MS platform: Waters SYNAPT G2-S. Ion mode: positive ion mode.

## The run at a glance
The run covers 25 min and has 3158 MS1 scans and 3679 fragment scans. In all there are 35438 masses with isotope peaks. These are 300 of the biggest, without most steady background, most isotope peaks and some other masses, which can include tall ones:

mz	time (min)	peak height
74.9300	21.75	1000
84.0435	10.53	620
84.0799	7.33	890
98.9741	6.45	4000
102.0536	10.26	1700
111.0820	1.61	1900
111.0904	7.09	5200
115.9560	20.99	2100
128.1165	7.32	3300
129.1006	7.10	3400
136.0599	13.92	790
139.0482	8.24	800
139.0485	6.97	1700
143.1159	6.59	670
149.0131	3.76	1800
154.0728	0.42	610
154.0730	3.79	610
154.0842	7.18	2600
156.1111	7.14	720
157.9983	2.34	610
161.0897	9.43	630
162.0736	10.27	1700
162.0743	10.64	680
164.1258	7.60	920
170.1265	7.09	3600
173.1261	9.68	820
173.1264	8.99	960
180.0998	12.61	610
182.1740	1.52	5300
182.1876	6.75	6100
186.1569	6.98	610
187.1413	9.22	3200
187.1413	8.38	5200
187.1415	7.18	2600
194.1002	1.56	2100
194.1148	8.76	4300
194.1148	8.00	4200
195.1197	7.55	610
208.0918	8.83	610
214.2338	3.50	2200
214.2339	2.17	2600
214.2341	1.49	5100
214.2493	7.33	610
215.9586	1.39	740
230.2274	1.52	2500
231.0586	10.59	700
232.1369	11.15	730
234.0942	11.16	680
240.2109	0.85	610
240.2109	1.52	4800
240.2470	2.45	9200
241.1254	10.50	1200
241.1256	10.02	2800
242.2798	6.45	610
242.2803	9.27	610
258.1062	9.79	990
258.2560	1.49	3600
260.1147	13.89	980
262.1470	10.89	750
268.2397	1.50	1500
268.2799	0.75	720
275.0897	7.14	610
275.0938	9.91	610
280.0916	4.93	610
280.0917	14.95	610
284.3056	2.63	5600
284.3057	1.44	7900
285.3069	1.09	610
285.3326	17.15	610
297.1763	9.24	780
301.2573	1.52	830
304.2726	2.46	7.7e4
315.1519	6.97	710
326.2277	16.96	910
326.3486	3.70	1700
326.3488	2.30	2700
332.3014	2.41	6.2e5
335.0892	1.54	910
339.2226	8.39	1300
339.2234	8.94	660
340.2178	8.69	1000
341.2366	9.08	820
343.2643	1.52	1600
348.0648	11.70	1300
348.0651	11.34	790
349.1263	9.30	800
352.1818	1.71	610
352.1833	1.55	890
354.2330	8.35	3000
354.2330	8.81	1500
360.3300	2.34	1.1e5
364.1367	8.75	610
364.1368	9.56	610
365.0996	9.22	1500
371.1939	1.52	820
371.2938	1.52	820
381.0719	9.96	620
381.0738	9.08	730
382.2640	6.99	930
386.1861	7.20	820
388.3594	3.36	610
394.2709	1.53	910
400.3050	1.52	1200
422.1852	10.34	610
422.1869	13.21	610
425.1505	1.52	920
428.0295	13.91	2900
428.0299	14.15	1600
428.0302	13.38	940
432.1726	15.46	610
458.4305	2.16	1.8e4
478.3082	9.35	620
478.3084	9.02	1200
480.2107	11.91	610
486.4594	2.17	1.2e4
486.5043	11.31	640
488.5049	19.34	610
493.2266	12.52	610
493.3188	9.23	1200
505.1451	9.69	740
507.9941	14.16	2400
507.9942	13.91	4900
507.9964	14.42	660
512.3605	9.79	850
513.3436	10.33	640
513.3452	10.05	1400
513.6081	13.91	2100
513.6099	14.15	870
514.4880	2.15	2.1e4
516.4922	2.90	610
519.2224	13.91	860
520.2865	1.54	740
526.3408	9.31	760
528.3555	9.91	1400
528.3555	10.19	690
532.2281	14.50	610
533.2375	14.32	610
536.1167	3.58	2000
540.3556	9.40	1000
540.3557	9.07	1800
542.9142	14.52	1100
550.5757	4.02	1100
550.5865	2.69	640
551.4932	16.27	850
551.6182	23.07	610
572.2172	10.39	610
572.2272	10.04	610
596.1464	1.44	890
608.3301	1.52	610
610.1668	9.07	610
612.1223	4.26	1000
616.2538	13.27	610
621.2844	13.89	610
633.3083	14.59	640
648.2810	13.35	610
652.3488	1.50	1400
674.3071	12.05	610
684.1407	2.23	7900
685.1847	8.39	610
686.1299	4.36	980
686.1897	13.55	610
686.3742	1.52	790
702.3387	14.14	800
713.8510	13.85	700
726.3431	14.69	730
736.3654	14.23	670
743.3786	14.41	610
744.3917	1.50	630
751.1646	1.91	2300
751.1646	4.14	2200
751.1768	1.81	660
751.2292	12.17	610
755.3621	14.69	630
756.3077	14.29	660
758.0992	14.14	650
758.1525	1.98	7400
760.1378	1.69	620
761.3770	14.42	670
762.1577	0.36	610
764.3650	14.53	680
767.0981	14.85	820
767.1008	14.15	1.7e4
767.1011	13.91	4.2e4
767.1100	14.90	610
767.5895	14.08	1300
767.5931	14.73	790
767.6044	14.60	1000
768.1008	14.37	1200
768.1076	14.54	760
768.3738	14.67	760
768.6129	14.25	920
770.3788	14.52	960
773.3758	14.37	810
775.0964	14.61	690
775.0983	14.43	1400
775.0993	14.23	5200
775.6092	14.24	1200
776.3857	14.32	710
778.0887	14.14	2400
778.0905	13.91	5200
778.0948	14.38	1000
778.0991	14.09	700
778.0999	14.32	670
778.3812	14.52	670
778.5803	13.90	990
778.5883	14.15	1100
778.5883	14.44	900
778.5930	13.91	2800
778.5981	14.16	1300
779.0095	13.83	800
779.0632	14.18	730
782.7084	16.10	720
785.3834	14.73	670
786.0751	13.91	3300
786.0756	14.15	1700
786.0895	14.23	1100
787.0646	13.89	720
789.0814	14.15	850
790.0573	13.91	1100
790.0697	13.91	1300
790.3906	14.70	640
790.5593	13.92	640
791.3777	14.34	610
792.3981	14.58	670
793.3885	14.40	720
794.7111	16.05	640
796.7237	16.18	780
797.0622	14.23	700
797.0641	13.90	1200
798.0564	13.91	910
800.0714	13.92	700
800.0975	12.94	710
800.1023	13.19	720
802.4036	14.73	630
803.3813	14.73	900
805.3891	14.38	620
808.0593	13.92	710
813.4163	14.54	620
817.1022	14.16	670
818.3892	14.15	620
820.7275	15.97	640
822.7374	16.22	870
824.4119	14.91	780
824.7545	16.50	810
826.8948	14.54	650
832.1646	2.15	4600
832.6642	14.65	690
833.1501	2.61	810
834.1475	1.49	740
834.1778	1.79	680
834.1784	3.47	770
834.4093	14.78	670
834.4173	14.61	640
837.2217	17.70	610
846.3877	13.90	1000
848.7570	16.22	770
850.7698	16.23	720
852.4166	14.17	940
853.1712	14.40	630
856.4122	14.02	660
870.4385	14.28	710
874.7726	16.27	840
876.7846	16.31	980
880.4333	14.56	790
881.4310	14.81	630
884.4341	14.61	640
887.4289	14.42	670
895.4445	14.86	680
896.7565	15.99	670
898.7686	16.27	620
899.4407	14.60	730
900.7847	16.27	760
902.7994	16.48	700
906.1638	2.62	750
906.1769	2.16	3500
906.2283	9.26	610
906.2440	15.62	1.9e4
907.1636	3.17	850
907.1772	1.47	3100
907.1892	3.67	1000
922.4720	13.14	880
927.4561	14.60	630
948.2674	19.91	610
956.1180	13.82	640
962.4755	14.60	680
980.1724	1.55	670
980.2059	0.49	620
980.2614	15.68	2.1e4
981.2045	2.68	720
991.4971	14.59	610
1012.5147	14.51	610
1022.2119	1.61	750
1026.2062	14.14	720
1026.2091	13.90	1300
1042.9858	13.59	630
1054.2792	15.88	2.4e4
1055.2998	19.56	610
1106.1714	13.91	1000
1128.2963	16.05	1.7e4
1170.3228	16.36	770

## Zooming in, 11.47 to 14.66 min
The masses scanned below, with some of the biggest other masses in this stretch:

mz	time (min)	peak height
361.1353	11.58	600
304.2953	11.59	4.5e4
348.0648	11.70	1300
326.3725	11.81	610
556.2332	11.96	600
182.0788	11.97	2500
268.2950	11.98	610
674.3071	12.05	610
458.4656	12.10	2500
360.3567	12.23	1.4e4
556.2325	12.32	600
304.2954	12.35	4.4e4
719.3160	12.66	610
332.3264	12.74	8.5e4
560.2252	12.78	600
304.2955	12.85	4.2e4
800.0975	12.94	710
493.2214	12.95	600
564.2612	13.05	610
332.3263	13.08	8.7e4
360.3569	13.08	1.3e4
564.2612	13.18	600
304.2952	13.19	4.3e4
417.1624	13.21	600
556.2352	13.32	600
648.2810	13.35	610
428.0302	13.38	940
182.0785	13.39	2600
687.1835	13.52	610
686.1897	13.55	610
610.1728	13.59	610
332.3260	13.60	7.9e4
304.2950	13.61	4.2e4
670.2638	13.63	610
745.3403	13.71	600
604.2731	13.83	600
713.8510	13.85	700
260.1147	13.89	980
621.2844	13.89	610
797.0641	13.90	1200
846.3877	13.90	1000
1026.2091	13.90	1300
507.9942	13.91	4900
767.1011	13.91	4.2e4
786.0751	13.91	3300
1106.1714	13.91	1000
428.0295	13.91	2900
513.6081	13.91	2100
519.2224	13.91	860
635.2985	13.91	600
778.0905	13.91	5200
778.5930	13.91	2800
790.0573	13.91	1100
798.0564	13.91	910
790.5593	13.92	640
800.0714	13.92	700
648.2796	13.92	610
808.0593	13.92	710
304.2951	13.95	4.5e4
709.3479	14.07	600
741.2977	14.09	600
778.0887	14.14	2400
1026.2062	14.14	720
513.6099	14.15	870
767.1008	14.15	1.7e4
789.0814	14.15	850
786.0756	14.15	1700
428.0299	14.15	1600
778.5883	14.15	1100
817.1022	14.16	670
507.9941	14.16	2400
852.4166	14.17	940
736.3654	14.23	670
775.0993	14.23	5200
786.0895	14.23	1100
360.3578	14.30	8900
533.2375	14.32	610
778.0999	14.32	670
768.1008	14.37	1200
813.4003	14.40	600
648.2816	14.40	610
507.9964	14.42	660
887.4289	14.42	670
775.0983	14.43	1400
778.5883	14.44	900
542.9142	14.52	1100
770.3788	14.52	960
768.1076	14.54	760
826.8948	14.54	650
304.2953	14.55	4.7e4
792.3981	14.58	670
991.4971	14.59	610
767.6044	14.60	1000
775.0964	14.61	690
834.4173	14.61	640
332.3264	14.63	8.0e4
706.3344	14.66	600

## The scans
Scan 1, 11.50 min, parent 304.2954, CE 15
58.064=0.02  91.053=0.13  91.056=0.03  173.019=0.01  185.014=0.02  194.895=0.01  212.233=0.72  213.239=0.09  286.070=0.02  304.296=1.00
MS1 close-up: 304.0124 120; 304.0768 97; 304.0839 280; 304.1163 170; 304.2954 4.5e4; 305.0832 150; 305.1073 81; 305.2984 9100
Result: Ion formula C21H38N+; adduct and structure open. This scan alone may not settle the call.

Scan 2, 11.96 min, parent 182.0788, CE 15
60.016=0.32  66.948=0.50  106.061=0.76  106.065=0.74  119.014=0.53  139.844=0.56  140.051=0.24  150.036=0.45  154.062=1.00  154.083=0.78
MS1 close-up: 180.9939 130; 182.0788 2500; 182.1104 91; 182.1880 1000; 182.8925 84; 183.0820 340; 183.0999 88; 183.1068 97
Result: Tentative composition C9H12NO3+. This scan alone may not settle the call.

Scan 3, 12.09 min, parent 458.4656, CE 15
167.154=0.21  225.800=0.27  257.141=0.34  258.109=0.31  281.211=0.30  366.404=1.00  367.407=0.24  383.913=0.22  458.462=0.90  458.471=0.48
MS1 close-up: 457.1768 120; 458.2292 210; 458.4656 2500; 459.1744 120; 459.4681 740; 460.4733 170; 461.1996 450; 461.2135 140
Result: Tentative composition C32H60N+. This scan alone may not settle the call. Much of the strong signal is not assigned to this ion.

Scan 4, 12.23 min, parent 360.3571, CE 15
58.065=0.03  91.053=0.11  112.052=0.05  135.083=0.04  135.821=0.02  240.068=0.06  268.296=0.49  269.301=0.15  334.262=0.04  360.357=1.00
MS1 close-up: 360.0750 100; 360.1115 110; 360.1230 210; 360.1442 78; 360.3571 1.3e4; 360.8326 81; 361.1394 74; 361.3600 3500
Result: [M]+ of C25H46N; a weak lead is Cetalkonium, CCCCCCCCCCCCCCCC[N+](C)(C)Cc1ccccc1 or something close to it. Likely class: Benzene and substituted derivatives. This scan alone may not settle the call.
Annotated peaks:
  58.065 C3H8N+
  91.053 C7H7+
  268.296 C18H38N+
  360.357 precursor

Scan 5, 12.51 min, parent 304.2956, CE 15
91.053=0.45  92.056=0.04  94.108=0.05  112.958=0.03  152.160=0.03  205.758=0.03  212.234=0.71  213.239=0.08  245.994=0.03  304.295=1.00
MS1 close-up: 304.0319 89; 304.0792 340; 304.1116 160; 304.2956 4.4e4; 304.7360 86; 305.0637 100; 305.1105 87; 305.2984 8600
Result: Benzododecinium, CCCCCCCCCCCC[N+](C)(C)Cc1ccccc1 or a close isomer (C21H38N, [M]+). This scan alone may not settle the call.
Annotated peaks:
  91.053 C7H7+
  212.234 C14H30N+

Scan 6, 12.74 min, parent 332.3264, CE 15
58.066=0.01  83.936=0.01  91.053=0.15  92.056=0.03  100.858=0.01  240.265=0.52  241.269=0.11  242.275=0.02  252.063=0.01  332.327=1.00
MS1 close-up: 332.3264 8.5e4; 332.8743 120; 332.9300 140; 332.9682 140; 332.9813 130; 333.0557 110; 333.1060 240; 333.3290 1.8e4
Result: Likely Benzyl-dimethyl-tetradecylammonium, CCCCCCCCCCCCCC[N+](C)(C)Cc1ccccc1 or a close isomer (C23H42N, [M]+). Likely class: Benzene and substituted derivatives. This scan alone may not settle the call.
Annotated peaks:
  91.053 C7H7+
  240.265 C16H34N+
  332.327 precursor

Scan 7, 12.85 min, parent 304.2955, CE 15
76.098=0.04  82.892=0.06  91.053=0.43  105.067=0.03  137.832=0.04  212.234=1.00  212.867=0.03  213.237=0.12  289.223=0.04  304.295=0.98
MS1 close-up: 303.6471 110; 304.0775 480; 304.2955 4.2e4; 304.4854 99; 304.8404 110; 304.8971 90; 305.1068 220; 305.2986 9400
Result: Likely Benzododecinium, CCCCCCCCCCCC[N+](C)(C)Cc1ccccc1 or a close isomer (C21H38N, [M]+). Likely class: Benzene and substituted derivatives. This scan alone may not settle the call.
Annotated peaks:
  91.053 C7H7+
  212.234 C14H30N+
  304.295 precursor

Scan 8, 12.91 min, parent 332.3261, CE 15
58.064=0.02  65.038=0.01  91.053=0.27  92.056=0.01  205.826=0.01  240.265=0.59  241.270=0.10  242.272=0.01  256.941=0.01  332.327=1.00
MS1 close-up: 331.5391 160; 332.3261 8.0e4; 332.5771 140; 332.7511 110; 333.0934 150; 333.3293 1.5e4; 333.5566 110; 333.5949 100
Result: Benzyl-dimethyl-tetradecylammonium, CCCCCCCCCCCCCC[N+](C)(C)Cc1ccccc1 or a close isomer (C23H42N, [M]+). Likely class: Benzene and substituted derivatives.
Annotated peaks:
  91.053 C7H7+
  240.265 C16H34N+
  332.327 precursor

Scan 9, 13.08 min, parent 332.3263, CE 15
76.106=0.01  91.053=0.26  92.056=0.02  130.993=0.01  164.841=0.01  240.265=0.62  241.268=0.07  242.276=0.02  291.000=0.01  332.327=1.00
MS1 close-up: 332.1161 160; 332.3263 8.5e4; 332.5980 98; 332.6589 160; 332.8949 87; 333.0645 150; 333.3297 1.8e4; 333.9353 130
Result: Likely Benzyl-dimethyl-tetradecylammonium, CCCCCCCCCCCCCC[N+](C)(C)Cc1ccccc1 or a close isomer (C23H42N, [M]+). Likely class: Benzene and substituted derivatives. This scan alone may not settle the call.
Annotated peaks:
  91.053 C7H7+
  240.265 C16H34N+
  332.327 precursor

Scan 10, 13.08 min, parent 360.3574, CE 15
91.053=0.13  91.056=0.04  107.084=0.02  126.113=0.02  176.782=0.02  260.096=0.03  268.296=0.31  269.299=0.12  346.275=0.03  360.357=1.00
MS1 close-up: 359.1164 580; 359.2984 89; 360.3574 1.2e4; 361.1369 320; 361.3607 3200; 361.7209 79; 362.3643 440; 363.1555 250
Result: [M]+ of C25H46N; a weak lead is Cetalkonium, CCCCCCCCCCCCCCCC[N+](C)(C)Cc1ccccc1 or something close to it. Likely class: Benzene and substituted derivatives. This scan alone may not settle the call.
Annotated peaks:
  91.053 C7H7+
  107.084 C8H11+
  268.296 C18H38N+
  360.357 precursor

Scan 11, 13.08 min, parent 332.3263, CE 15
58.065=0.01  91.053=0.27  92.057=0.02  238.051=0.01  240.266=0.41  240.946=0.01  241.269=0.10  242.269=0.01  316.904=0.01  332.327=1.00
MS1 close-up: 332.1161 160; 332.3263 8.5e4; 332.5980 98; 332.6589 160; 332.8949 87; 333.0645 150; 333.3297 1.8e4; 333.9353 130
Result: Benzyl-dimethyl-tetradecylammonium, CCCCCCCCCCCCCC[N+](C)(C)Cc1ccccc1 or a close isomer (C23H42N, [M]+).
Annotated peaks:
  91.053 C7H7+
  240.266 C16H34N+
  332.327 precursor

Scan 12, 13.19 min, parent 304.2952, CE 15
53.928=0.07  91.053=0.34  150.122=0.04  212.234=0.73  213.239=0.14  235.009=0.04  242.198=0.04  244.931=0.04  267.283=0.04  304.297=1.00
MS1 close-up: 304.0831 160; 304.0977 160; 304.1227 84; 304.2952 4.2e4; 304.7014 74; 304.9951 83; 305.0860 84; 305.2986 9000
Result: Formula candidates: C16H38N3O2+, score 0.11. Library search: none.

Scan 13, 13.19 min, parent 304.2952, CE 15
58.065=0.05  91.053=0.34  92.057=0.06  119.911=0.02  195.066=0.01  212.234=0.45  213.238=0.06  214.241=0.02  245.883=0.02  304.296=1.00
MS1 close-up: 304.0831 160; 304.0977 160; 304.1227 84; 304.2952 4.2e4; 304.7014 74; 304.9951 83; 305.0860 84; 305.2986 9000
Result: Formula candidates: C16H38N3O2+, score 0.28. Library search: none.

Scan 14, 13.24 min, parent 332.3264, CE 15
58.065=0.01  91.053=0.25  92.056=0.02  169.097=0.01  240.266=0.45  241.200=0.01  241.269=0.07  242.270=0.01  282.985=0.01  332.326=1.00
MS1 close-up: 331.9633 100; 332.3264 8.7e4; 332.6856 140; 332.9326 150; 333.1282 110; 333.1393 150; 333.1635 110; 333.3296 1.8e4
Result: Likely Benzyl-dimethyl-tetradecylammonium, CCCCCCCCCCCCCC[N+](C)(C)Cc1ccccc1 or a close isomer (C23H42N, [M]+). Likely class: Benzene and substituted derivatives. This scan alone may not settle the call.
Annotated peaks:
  91.053 C7H7+
  240.266 C16H34N+

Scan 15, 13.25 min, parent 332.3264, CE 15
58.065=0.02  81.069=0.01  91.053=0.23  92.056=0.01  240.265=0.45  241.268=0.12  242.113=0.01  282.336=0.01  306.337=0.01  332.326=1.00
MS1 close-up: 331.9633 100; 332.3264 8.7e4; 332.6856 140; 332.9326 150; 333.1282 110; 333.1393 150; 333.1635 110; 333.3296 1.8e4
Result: Benzyl-dimethyl-tetradecylammonium, CCCCCCCCCCCCCC[N+](C)(C)Cc1ccccc1 or a close isomer (C23H42N, [M]+).
Annotated peaks:
  91.053 C7H7+
  240.265 C16H34N+
  332.326 precursor

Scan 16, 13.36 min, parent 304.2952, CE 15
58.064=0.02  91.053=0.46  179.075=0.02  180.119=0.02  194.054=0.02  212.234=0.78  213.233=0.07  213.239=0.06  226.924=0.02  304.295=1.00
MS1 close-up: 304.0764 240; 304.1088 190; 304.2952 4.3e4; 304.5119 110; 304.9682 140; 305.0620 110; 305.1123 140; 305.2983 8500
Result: Formula candidates: C16H38N3O2+, score 0.34. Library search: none.

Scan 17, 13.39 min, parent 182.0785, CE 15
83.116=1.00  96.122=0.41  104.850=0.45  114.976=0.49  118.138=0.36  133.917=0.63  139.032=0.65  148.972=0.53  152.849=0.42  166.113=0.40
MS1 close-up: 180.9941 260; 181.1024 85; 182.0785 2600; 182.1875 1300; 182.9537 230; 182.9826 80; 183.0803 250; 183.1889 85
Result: Tentative composition C9H12NO3+. This scan alone may not settle the call. Much of the strong signal is not assigned to this ion.

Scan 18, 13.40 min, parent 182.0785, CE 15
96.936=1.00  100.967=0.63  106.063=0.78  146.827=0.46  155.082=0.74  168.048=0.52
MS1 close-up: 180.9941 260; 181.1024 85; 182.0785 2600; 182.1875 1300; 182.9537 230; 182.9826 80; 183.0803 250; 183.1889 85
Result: Tentative composition C9H12NO3+. This scan alone may not settle the call. Much of the strong signal is not assigned to this ion.

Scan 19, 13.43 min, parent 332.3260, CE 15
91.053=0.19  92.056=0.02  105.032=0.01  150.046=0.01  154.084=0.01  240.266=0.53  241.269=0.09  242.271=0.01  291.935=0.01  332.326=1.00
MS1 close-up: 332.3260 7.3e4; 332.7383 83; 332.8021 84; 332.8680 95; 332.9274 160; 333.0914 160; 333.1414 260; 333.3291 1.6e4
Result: Benzyl-dimethyl-tetradecylammonium, CCCCCCCCCCCCCC[N+](C)(C)Cc1ccccc1 or a close isomer (C23H42N, [M]+).
Annotated peaks:
  91.053 C7H7+
  240.266 C16H34N+
  332.326 precursor

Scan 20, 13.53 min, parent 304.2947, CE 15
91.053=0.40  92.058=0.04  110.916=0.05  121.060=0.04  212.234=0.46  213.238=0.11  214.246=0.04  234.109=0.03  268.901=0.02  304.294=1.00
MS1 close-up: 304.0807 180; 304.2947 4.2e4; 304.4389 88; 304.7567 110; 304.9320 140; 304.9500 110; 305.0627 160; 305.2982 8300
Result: Formula candidates: C16H38N3O2+, score 0.13. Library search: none.

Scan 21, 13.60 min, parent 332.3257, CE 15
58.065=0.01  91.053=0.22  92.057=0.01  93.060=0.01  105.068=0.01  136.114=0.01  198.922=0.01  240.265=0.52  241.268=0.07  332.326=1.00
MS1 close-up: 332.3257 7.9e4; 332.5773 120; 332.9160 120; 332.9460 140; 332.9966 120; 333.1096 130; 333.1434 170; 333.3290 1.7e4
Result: Benzyl-dimethyl-tetradecylammonium, CCCCCCCCCCCCCC[N+](C)(C)Cc1ccccc1 or a close isomer (C23H42N, [M]+). Likely class: Benzene and substituted derivatives.
Annotated peaks:
  91.053 C7H7+
  240.265 C16H34N+
  332.326 precursor

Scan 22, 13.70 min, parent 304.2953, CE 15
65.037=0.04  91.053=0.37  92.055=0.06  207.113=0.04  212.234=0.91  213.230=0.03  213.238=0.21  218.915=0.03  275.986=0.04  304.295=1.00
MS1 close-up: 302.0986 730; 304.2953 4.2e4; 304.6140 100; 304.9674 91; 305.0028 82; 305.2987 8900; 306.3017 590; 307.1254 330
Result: Formula candidates: C16H38N3O2+, score 0.15. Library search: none.

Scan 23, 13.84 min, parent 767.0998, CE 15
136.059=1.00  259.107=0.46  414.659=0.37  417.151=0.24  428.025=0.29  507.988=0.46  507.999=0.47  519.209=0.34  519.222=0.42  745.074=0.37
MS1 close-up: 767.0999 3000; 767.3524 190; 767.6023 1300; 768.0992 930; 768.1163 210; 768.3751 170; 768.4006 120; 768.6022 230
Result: Likely multiply charged ion. This ion alone may not settle the call.

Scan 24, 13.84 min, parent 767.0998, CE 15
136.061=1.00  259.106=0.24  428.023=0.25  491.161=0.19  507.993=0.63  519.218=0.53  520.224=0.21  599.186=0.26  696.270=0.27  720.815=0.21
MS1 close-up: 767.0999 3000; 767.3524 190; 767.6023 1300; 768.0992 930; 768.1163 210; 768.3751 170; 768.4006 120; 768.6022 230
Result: Likely multiply charged ion. This ion alone may not settle the call.

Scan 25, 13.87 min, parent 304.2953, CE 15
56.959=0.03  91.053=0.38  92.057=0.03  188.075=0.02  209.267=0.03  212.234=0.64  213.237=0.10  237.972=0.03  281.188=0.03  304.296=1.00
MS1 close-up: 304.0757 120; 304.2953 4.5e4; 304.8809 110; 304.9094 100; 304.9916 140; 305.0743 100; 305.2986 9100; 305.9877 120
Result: Benzododecinium, CCCCCCCCCCCC[N+](C)(C)Cc1ccccc1 or a close isomer (C21H38N, [M]+). Likely class: Benzene and substituted derivatives. This scan alone may not settle the call.
Annotated peaks:
  91.053 C7H7+
  212.234 C14H30N+
  304.296 precursor

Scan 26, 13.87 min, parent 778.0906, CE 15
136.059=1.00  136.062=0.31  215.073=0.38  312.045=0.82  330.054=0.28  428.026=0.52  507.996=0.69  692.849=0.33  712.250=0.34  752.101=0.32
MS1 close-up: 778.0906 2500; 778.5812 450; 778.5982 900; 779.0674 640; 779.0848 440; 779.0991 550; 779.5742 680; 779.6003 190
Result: Likely multiply charged ion. This ion alone may not settle the call. The spectrum may be mixed.

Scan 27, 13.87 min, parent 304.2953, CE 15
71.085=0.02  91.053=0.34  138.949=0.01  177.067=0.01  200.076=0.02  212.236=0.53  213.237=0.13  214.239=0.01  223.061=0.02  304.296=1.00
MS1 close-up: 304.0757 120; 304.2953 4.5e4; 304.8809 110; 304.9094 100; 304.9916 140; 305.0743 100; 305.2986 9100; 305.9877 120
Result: Benzododecinium, CCCCCCCCCCCC[N+](C)(C)Cc1ccccc1 or a close isomer (C21H38N, [M]+). Likely class: Benzene and substituted derivatives. This scan alone may not settle the call.
Annotated peaks:
  91.053 C7H7+
  212.236 C14H30N+
  304.296 precursor

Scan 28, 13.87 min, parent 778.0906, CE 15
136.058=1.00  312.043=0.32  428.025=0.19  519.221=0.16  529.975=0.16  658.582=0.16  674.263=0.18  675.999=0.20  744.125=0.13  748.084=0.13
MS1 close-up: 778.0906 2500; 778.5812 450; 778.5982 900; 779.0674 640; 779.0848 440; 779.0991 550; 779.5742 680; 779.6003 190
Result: Likely multiply charged ion. This ion alone may not settle the call. The spectrum may be mixed.

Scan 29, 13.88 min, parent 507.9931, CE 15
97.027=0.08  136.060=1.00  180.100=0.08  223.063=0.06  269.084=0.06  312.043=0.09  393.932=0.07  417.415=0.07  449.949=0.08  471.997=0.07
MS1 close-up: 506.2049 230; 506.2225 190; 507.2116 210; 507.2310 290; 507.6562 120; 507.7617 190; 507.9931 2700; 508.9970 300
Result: Phosphoadenosine phosphosulfate, Nc1ncnc2c1ncn2C1OC(COP(=O)(O)OS(=O)(=O)O)C(OP(=O)(O)O)C1O or a close isomer (C10H15N5O13P2S, [M+H]+).
Annotated peaks:
  449.949 C7H10N5O12P2S+
Ranked candidates for C10H15N5O13P2S [M+H]+:
  Phosphoadenosine phosphosulfate, Nc1ncnc2c1ncn2C1OC(COP(=O)(O)OS(=O)(=O)O)C(OP(=O)(O)O)C1O: 46%
  Nc1ncnc2c1ncn2C1OC(COP(=O)(O)OP(=O)(O)OS(=O)(=O)O)C(O)C1O: 9%
  2'-phospho-5'-adenylyl sulfate, Nc1ncnc2c1ncn2C1OC(COP(=O)(O)OS(=O)(=O)O)C(O)C1OP(=O)(O)O: 7%
  none of these: 38%

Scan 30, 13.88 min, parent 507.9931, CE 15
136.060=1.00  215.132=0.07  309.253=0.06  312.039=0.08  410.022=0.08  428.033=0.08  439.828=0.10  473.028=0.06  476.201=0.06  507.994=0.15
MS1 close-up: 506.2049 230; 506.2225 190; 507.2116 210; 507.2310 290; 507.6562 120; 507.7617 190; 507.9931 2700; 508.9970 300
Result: Tentatively Phosphoadenosine phosphosulfate, Nc1ncnc2c1ncn2C1OC(COP(=O)(O)OS(=O)(=O)O)C(OP(=O)(O)O)C1O (C10H15N5O13P2S, [M+H]+). Likely class: Purine nucleotides.
Ranked candidates for C10H15N5O13P2S [M+H]+:
  Phosphoadenosine phosphosulfate, Nc1ncnc2c1ncn2C1OC(COP(=O)(O)OS(=O)(=O)O)C(OP(=O)(O)O)C1O: 58%
  Nc1ncnc2c1ncn2C1OC(COP(=O)(O)OP(=O)(O)OS(=O)(=O)O)C(O)C1O: 5%
  2'-phospho-5'-adenylyl sulfate, Nc1ncnc2c1ncn2C1OC(COP(=O)(O)OS(=O)(=O)O)C(O)C1OP(=O)(O)O: 4%
  Nc1ncnc2c1ncn2C1OC(COS(=O)(=O)OP(=O)(O)O)C(OP(=O)(O)O)C1O: 3%
  none of these: 30%

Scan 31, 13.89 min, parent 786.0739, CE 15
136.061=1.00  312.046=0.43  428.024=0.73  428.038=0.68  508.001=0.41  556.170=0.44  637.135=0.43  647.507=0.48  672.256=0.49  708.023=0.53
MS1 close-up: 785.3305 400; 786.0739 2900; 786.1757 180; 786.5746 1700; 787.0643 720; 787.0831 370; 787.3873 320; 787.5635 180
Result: Likely multiply charged ion. This ion alone may not settle the call. The spectrum may be mixed.

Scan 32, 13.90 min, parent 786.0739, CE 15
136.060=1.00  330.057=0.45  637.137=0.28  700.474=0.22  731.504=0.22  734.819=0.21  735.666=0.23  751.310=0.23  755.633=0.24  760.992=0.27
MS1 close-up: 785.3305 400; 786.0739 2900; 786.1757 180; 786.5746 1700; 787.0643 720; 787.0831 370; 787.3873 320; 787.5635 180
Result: Likely multiply charged ion. This ion alone may not settle the call. The spectrum may be mixed.

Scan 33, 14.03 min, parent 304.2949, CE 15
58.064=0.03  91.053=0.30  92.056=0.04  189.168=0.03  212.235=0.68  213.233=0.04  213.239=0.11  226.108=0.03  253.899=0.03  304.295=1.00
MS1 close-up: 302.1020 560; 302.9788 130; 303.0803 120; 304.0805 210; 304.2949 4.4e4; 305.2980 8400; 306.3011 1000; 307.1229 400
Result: Formula candidates: C16H38N3O2+, score 0.19. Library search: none.

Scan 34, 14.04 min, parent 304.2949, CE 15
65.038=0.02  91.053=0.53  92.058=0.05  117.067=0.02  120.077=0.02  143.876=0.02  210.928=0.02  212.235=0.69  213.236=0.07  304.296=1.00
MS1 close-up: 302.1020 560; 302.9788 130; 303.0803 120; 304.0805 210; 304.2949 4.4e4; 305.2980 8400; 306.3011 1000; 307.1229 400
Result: Formula candidates: C16H38N3O2+, score 0.39. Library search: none.

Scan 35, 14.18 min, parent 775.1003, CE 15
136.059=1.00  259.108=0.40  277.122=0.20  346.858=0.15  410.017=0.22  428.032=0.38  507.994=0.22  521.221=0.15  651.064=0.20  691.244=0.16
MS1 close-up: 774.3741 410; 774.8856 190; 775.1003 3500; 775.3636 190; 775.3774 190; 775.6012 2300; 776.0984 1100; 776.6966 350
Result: Likely multiply charged ion. This ion alone may not settle the call. The spectrum may be mixed.

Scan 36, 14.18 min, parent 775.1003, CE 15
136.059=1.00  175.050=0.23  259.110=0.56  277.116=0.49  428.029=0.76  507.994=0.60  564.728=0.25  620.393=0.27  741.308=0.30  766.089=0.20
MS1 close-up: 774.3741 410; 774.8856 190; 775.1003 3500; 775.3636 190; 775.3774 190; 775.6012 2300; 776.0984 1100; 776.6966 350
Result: Likely multiply charged ion. This ion alone may not settle the call. The spectrum may be mixed.

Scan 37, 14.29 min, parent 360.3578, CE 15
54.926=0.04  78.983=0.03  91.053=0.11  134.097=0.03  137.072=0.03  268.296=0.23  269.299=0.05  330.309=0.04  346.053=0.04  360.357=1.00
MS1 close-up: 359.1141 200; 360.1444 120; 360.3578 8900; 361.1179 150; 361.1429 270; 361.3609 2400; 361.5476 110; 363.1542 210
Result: [M]+ of C25H46N; a weak lead is Cetalkonium, CCCCCCCCCCCCCCCC[N+](C)(C)Cc1ccccc1 or something close to it. Likely class: Benzene and substituted derivatives. This scan alone may not settle the call.
Annotated peaks:
  91.053 C7H7+
  134.097 C9H12N+
  268.296 C18H38N+
  360.357 precursor

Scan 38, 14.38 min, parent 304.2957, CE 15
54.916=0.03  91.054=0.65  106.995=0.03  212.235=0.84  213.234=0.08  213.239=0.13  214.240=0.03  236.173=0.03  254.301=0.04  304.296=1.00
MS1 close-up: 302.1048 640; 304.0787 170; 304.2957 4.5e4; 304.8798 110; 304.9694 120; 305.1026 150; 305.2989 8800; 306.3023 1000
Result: Likely Benzododecinium, CCCCCCCCCCCC[N+](C)(C)Cc1ccccc1 or a close isomer (C21H38N, [M]+). Likely class: Benzene and substituted derivatives. This scan alone may not settle the call.
Annotated peaks:
  91.054 C7H7+
  212.235 C14H30N+
  304.296 precursor

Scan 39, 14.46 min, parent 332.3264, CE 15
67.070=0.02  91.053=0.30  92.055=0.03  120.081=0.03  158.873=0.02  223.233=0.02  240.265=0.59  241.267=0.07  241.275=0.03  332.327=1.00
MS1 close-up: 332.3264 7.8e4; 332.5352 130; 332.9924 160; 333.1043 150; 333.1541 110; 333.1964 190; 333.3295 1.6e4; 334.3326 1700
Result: Benzyl-dimethyl-tetradecylammonium, CCCCCCCCCCCCCC[N+](C)(C)Cc1ccccc1 or a close isomer (C23H42N, [M]+). Likely class: Benzene and substituted derivatives.
Annotated peaks:
  91.053 C7H7+
  120.081 C8H10N+
  240.265 C16H34N+
  332.327 precursor

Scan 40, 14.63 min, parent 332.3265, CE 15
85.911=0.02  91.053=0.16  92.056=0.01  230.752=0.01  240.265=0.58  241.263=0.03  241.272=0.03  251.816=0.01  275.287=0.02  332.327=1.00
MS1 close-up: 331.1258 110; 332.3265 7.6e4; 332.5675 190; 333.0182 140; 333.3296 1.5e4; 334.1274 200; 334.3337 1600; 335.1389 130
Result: Likely Benzyl-dimethyl-tetradecylammonium, CCCCCCCCCCCCCC[N+](C)(C)Cc1ccccc1 or a close isomer (C23H42N, [M]+). Likely class: Benzene and substituted derivatives. This scan alone may not settle the call.
Annotated peaks:
  91.053 C7H7+
  240.265 C16H34N+
  332.327 precursor

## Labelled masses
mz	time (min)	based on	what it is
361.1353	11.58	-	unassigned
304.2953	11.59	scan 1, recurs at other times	probably C21H38N+ (perhaps background, or a peak's tail)
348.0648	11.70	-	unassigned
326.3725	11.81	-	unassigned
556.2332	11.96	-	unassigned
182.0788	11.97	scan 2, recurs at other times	tentatively C9H12NO3+ (perhaps background, or a peak's tail)
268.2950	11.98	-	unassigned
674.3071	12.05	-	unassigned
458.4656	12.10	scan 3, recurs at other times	tentatively C32H60N+ (the spectrum may be mixed) (perhaps background, or a peak's tail)
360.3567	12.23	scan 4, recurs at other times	tentatively Cetalkonium or an isomer, C25H46N [M]+, usually a lab contaminant (perhaps background, or a peak's tail)
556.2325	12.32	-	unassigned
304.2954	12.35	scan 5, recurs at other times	likely Benzododecinium or an isomer, C21H38N [M]+, usually a lab contaminant (perhaps background, or a peak's tail)
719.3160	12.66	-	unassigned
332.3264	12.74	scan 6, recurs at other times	likely Benzyl-dimethyl-tetradecylammonium or an isomer, C23H42N [M]+, usually a lab contaminant (perhaps background, or a peak's tail)
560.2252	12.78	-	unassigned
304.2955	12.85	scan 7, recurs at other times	likely Benzododecinium or an isomer, C21H38N [M]+, usually a lab contaminant (perhaps background, or a peak's tail)
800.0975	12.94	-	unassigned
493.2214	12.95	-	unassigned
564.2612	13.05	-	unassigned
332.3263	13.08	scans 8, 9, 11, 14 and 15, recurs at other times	Benzyl-dimethyl-tetradecylammonium or an isomer, C23H42N [M]+, usually a lab contaminant (perhaps background, or a peak's tail)
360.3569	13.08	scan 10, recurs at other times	tentatively Cetalkonium or an isomer, C25H46N [M]+, usually a lab contaminant (perhaps background, or a peak's tail)
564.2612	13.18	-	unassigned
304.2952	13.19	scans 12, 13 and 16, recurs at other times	unassigned (perhaps background, or a peak's tail)
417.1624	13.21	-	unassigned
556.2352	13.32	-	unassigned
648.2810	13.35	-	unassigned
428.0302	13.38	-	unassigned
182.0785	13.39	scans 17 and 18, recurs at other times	tentatively C9H12NO3+ (the spectrum may be mixed) (perhaps background, or a peak's tail)
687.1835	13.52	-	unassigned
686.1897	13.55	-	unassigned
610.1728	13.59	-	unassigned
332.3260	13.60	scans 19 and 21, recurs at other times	Benzyl-dimethyl-tetradecylammonium or an isomer, C23H42N [M]+, usually a lab contaminant (perhaps background, or a peak's tail)
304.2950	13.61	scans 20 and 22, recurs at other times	unassigned (perhaps background, or a peak's tail)
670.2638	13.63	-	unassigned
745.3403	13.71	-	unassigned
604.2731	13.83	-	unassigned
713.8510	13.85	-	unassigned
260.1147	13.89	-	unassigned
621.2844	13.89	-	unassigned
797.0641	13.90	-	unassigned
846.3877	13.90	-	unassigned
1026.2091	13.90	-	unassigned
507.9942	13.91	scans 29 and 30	Phosphoadenosine phosphosulfate or an isomer, C10H15N5O13P2S [M+H]+
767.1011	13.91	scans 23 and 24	probably a multiply charged ion
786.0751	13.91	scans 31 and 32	probably a multiply charged ion
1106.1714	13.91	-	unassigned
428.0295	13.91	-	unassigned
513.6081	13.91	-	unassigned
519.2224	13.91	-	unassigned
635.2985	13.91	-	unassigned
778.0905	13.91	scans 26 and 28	probably a multiply charged ion
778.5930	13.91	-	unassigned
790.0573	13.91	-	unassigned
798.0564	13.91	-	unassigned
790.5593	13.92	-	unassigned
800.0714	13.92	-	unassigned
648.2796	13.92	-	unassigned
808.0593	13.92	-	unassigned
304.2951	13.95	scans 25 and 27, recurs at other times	likely Benzododecinium or an isomer, C21H38N [M]+, usually a lab contaminant (perhaps background, or a peak's tail)
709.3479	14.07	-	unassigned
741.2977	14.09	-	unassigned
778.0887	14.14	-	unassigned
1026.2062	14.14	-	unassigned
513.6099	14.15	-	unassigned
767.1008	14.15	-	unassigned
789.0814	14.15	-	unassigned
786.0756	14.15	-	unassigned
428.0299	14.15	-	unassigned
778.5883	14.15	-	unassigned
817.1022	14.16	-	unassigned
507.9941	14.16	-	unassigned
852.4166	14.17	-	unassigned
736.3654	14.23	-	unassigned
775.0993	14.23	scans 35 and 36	probably a multiply charged ion
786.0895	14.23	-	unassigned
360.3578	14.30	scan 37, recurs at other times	tentatively Cetalkonium or an isomer, C25H46N [M]+, usually a lab contaminant (perhaps background, or a peak's tail)
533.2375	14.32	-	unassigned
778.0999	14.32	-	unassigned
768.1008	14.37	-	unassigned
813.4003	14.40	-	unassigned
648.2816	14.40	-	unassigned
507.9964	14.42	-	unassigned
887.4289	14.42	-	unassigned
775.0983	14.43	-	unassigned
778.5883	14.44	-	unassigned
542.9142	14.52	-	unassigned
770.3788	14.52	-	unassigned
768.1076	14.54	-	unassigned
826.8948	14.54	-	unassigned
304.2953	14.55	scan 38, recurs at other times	likely Benzododecinium or an isomer, C21H38N [M]+, usually a lab contaminant (perhaps background, or a peak's tail)
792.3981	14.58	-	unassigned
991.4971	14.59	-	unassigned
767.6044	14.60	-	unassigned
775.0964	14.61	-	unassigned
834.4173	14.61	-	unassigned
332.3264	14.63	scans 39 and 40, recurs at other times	Benzyl-dimethyl-tetradecylammonium or an isomer, C23H42N [M]+, usually a lab contaminant (perhaps background, or a peak's tail)
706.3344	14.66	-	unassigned